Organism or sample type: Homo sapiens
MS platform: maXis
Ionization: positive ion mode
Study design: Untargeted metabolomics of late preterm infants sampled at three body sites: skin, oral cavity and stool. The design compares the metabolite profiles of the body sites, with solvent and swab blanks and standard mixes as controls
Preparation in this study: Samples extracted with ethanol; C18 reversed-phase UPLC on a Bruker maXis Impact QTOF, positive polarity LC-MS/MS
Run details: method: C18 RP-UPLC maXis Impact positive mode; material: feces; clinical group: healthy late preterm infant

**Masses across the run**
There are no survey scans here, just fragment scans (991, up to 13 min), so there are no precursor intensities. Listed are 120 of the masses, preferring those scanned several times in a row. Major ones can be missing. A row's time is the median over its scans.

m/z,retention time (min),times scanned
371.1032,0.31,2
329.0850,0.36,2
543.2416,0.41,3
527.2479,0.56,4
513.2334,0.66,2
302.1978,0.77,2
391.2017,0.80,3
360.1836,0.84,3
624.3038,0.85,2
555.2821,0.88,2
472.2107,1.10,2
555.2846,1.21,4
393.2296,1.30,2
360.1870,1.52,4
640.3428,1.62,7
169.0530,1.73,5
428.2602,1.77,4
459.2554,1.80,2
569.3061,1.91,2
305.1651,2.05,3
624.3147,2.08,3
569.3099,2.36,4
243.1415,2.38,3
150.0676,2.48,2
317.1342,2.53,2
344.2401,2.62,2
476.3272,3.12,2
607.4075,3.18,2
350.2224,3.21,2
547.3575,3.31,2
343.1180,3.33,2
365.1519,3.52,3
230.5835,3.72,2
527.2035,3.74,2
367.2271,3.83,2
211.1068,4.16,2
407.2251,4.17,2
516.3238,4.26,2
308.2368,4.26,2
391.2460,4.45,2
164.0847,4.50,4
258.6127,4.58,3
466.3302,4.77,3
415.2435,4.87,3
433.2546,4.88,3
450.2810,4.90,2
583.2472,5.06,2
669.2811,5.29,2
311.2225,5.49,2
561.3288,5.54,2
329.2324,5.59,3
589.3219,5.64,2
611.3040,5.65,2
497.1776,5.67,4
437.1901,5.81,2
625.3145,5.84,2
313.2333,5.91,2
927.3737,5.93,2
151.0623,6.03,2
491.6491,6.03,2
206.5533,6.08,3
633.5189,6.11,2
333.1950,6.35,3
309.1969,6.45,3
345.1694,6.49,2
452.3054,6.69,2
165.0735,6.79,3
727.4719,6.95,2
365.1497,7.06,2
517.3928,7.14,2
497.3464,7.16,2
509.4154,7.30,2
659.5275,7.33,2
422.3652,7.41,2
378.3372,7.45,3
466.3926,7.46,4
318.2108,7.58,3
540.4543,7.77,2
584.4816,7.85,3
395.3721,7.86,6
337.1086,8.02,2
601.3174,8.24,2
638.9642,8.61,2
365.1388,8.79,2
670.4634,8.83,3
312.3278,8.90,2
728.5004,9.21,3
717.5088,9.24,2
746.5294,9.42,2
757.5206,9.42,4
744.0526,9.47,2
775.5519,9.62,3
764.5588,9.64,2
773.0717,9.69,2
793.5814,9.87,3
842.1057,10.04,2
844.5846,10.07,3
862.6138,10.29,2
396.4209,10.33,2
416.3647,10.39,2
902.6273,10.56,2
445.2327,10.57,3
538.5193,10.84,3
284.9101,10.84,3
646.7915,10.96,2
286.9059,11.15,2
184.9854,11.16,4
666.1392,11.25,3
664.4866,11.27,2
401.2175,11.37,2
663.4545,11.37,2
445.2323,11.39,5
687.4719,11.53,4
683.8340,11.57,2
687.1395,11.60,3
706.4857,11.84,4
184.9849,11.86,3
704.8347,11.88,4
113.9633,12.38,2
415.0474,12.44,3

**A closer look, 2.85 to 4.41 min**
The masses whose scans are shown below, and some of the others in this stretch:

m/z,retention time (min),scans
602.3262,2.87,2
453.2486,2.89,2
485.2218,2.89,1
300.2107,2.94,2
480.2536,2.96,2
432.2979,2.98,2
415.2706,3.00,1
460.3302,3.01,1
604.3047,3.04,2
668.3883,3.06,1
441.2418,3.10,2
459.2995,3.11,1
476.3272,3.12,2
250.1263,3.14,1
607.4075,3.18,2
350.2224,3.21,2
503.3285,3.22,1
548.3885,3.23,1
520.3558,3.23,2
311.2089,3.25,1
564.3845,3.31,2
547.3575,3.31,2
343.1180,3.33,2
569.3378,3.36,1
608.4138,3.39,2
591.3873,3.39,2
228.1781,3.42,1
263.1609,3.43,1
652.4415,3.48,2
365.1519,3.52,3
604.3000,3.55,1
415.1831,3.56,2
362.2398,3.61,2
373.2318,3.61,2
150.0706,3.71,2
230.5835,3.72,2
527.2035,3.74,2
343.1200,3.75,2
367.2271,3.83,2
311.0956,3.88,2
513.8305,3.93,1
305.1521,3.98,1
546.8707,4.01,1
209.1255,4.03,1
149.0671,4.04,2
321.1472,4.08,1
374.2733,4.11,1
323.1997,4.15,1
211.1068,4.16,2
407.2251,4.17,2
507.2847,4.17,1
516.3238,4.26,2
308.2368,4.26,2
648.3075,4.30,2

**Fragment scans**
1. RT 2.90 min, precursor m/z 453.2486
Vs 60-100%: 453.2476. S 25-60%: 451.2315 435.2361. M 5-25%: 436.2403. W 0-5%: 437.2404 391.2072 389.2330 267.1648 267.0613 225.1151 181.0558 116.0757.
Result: Precursor loses H2O to 435.2361. Candidate ion formulas, none certain: C26H31F2N4O+, score 0.16. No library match.

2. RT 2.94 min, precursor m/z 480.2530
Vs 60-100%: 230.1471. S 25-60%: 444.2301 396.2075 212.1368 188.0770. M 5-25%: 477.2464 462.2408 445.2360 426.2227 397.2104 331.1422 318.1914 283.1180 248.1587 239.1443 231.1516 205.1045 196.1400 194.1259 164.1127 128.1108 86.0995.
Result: Precursor loses 2 H2O to 444.2301, 3 H2O to 426.2227. Formula: undetermined. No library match.

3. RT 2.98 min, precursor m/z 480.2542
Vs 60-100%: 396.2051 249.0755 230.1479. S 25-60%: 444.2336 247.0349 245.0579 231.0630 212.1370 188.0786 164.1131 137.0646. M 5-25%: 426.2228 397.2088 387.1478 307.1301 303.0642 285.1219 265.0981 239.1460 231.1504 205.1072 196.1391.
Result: Precursor loses 2 H2O to 444.2336, 3 H2O to 426.2228. Formula: undetermined. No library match.

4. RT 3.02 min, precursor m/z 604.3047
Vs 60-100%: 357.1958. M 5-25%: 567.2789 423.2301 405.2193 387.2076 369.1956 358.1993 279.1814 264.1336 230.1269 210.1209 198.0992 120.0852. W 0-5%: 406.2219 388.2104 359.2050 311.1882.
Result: Best ion formula, uncertain: C29H42N5O9+. This scan alone may not settle the call. Confidence 0.51.
Fragment ions:
  210.1209 C5H16N5O4+
Candidates for C29H41N5O9 [M+H]+, with the chance of each:
  beta-casochemotide-1, CC(C)C(NC(=O)C1CCCN1C(=O)C(N)Cc1ccc(O)cc1)C(=O)NC(CCC(=O)O)C(=O)N1CCCC1C(=O)O (0.32)
  something else (0.68)

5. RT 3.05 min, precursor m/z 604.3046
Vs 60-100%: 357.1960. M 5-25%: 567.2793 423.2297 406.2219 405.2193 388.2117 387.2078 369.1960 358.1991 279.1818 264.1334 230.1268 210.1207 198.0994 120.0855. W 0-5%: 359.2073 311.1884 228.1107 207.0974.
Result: Candidate ion formulas, none certain: C34H42N3O7+, score 0.14; C27H46N3O12+, score 0.11; C31H46N3O7S+, score 0.10. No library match.

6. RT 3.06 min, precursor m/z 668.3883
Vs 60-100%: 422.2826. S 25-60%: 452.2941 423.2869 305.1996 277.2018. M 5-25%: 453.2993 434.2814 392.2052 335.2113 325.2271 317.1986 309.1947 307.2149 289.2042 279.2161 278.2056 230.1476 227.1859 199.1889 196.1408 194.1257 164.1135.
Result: Formula: undetermined. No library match.

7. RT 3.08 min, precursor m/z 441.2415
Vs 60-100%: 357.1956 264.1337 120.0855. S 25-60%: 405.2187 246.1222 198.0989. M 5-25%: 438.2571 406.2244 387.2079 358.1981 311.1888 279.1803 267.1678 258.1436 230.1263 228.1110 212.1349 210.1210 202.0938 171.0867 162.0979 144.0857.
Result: Precursor loses 2 H2O to 405.2187, 3 H2O to 387.2079. Candidate ion formulas, none certain: C22H37N2O5S+, score 0.10. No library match.

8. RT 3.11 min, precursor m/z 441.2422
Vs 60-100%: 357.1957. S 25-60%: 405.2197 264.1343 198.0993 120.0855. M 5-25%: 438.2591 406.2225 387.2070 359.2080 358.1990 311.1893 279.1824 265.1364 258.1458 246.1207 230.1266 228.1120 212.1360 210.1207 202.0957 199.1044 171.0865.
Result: Precursor loses 2 H2O to 405.2197. Candidate ion formulas, none certain: C22H37N2O5S+, score 0.26. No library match.

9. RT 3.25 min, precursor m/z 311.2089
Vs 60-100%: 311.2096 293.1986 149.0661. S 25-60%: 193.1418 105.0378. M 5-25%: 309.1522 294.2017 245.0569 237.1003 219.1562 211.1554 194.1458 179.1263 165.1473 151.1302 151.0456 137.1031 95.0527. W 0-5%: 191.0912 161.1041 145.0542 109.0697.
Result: Best ion formula, uncertain: C15H27N4O3+. Another ion of the same compound would help confirm this. Confidence 0.88.
Fragment ions:
  161.1041 C5H13N4O2+
  211.1554 C10H19N4O+
  293.1986 C15H25N4O2+ (loss of H2O)
  311.2096 C15H27N4O3+ precursor

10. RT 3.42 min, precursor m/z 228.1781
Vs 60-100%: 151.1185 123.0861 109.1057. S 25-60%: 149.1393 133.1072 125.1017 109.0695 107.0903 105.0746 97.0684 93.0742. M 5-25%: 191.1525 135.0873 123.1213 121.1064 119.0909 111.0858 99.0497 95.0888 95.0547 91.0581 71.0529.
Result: Low-mass fragments fit 149.1393 C5H17N4O+. Formula: undetermined. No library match.

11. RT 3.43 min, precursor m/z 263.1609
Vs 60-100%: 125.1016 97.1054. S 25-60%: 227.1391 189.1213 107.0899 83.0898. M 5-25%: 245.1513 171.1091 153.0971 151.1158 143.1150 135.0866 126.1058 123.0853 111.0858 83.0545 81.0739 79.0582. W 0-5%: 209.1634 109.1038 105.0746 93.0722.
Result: Precursor loses H2O to 245.1513, 2 H2O to 227.1391. Formula: undetermined. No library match.

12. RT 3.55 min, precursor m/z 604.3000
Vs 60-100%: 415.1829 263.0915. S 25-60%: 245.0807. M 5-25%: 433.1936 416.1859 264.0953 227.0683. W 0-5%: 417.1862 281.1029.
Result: Best ion formula, uncertain: C26H46N5O9S+. Another ion of the same compound would help confirm this. Confidence 0.54.

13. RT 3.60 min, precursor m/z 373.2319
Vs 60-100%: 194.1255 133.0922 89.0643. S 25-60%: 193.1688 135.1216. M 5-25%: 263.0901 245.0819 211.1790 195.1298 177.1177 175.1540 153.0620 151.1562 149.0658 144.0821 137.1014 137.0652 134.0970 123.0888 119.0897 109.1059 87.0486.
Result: Precursor loses C6H10O5 to 211.1790, C6H12O6 to 193.1688. Formula: undetermined. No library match.

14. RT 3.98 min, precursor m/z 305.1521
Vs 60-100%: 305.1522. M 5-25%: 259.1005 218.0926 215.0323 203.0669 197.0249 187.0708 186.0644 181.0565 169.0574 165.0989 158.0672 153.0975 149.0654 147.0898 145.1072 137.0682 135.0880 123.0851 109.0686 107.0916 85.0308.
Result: Best ion formula, uncertain: C19H22NaO2+. Another ion of the same compound would help confirm this.

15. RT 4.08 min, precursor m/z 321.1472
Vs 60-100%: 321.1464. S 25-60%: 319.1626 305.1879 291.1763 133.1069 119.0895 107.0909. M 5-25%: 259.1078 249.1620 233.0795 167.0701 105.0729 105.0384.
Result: Best ion formula, uncertain: C16H26KO4+. Another ion of the same compound would help confirm this.

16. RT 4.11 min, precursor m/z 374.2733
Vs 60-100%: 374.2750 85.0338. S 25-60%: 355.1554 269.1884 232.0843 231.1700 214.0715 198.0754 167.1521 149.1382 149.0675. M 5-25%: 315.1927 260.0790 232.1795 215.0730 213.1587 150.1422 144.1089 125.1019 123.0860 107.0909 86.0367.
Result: Low-mass fragments fit 149.1382 C5H17N4O+. Formula: undetermined. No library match.

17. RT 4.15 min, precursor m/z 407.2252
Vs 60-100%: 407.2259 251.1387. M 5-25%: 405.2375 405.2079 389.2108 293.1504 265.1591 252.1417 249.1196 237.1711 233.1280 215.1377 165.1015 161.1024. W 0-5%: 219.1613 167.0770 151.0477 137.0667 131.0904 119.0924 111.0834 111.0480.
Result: Best ion formula, uncertain: C18H32N4NaO5+. Another ion of the same compound would help confirm this. Confidence 0.59.
Fragment ions:
  161.1024 C5H13N4O2+
  407.2259 C18H32N4NaO5+ precursor

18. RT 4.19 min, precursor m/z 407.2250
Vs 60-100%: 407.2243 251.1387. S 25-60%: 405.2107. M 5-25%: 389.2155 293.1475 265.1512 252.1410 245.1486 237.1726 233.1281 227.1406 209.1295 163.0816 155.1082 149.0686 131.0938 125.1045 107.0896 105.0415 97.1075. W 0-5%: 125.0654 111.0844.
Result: Likely formula C18H32N4O5 ([M+Na]+, ion C18H32N4NaO5+). Confidence 0.82. Class: Carboxylic acids and derivatives. Another ion of the same compound would help confirm this.
Fragment ions:
  125.1045 C5H14N2Na+
  131.0938 C4H11N4O+
  155.1082 C9H15O2+
  163.0816 C4H11N4O3+
  389.2155 C18H30N4NaO4+ (loss of H2O)
  407.2243 C18H32N4NaO5+ precursor

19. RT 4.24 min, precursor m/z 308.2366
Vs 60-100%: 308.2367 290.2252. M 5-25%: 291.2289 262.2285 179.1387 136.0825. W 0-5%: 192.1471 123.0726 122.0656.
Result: Precursor loses H2O to 290.2252. Candidate ion formulas, none certain: C17H30N3O2+, score 0.16. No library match.

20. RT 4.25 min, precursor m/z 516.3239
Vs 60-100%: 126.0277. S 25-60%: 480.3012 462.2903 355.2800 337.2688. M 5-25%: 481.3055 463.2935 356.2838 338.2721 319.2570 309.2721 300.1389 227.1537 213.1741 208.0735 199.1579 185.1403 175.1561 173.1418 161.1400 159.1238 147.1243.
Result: Precursor loses 2 H2O to 480.3012, 3 H2O to 462.2903. Low-mass fragments fit 161.1400 C6H17N4O+, 147.1243 C5H15N4O+. Formula: undetermined. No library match.

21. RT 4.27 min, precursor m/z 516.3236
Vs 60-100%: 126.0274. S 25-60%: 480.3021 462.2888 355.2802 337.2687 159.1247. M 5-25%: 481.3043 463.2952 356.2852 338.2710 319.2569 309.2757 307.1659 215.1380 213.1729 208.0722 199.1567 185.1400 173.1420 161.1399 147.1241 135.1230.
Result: Precursor loses 2 H2O to 480.3021, 3 H2O to 462.2888. Low-mass fragments fit 161.1399 C6H17N4O+, 147.1241 C5H15N4O+. Formula: undetermined. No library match.

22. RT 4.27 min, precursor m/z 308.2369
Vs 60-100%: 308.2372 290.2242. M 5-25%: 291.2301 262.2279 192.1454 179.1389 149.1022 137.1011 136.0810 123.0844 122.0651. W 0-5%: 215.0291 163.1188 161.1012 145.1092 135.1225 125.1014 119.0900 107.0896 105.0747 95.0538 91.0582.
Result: Precursor loses H2O to 290.2242. Candidate ion formulas, none certain: C17H30N3O2+, score 0.11. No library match.

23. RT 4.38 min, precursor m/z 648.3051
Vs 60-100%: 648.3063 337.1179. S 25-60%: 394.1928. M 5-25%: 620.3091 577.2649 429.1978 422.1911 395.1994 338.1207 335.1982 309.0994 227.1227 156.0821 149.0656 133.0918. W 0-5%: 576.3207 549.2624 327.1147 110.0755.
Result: Best ion formula, uncertain: C33H46NO12+. Another ion of the same compound would help confirm this. Confidence 0.66.
Fragment ions:
  156.0821 C11H10N+
  309.0994 C15H17O7+
  327.1147 C26H15+
  335.1982 C23H27O2+
  429.1978 C17H33O12+
  576.3207 C31H46NO9+ (loss of C2O3)
  577.2649 C30H41O11+ (loss of C3H5NO)
  620.3091 C32H46NO11+ (loss of CO)
  648.3063 C33H46NO12+ precursor

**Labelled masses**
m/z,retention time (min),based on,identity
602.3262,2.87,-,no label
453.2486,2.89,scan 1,no label
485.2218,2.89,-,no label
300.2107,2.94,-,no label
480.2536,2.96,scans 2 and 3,no label
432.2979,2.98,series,"probably an ethoxylated polymer, in a series 44.026 Da apart in neutral mass"
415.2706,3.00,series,"probably an ethoxylated polymer, in a series 44.026 Da apart in neutral mass"
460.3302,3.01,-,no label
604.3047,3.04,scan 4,tentatively C29H42N5O9+
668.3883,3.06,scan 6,no label
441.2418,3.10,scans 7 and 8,no label
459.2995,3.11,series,"probably an ethoxylated polymer, in a series 44.026 Da apart in neutral mass"
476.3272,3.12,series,"probably an ethoxylated polymer, in a series 44.026 Da apart in neutral mass"
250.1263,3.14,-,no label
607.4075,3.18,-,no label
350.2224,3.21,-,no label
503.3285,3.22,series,"probably an ethoxylated polymer, in a series 44.026 Da apart in neutral mass"
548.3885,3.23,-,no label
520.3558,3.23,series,"probably an ethoxylated polymer, in a series 44.026 Da apart in neutral mass"
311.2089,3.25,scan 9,tentatively C15H27N4O3+
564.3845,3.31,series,"probably an ethoxylated polymer, in a series 44.026 Da apart in neutral mass"
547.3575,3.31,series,"probably an ethoxylated polymer, in a series 44.026 Da apart in neutral mass"
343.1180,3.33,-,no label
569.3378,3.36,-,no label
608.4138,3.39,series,"probably an ethoxylated polymer, in a series 44.026 Da apart in neutral mass"
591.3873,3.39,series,"probably an ethoxylated polymer, in a series 44.026 Da apart in neutral mass"
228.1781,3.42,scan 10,no label
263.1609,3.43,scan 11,no label
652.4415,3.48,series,"probably an ethoxylated polymer, in a series 44.026 Da apart in neutral mass"
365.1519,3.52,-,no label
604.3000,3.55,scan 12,tentatively C26H46N5O9S+
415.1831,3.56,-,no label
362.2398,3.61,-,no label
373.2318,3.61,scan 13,no label
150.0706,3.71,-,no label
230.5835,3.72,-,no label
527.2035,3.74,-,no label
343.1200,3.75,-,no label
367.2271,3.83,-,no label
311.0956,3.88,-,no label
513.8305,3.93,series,"probably an ethoxylated polymer, in a series 44.026 Da apart in neutral mass"
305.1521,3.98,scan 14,tentatively C19H22NaO2+
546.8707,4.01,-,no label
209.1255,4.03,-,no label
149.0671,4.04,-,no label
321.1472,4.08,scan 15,tentatively C16H26KO4+
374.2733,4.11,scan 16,no label
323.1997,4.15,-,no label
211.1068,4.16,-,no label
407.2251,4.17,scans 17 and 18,probably C18H32N4O5 [M+Na]+
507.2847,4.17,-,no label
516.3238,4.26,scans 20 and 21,no label
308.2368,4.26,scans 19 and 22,no label
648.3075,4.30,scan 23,tentatively C33H46NO12+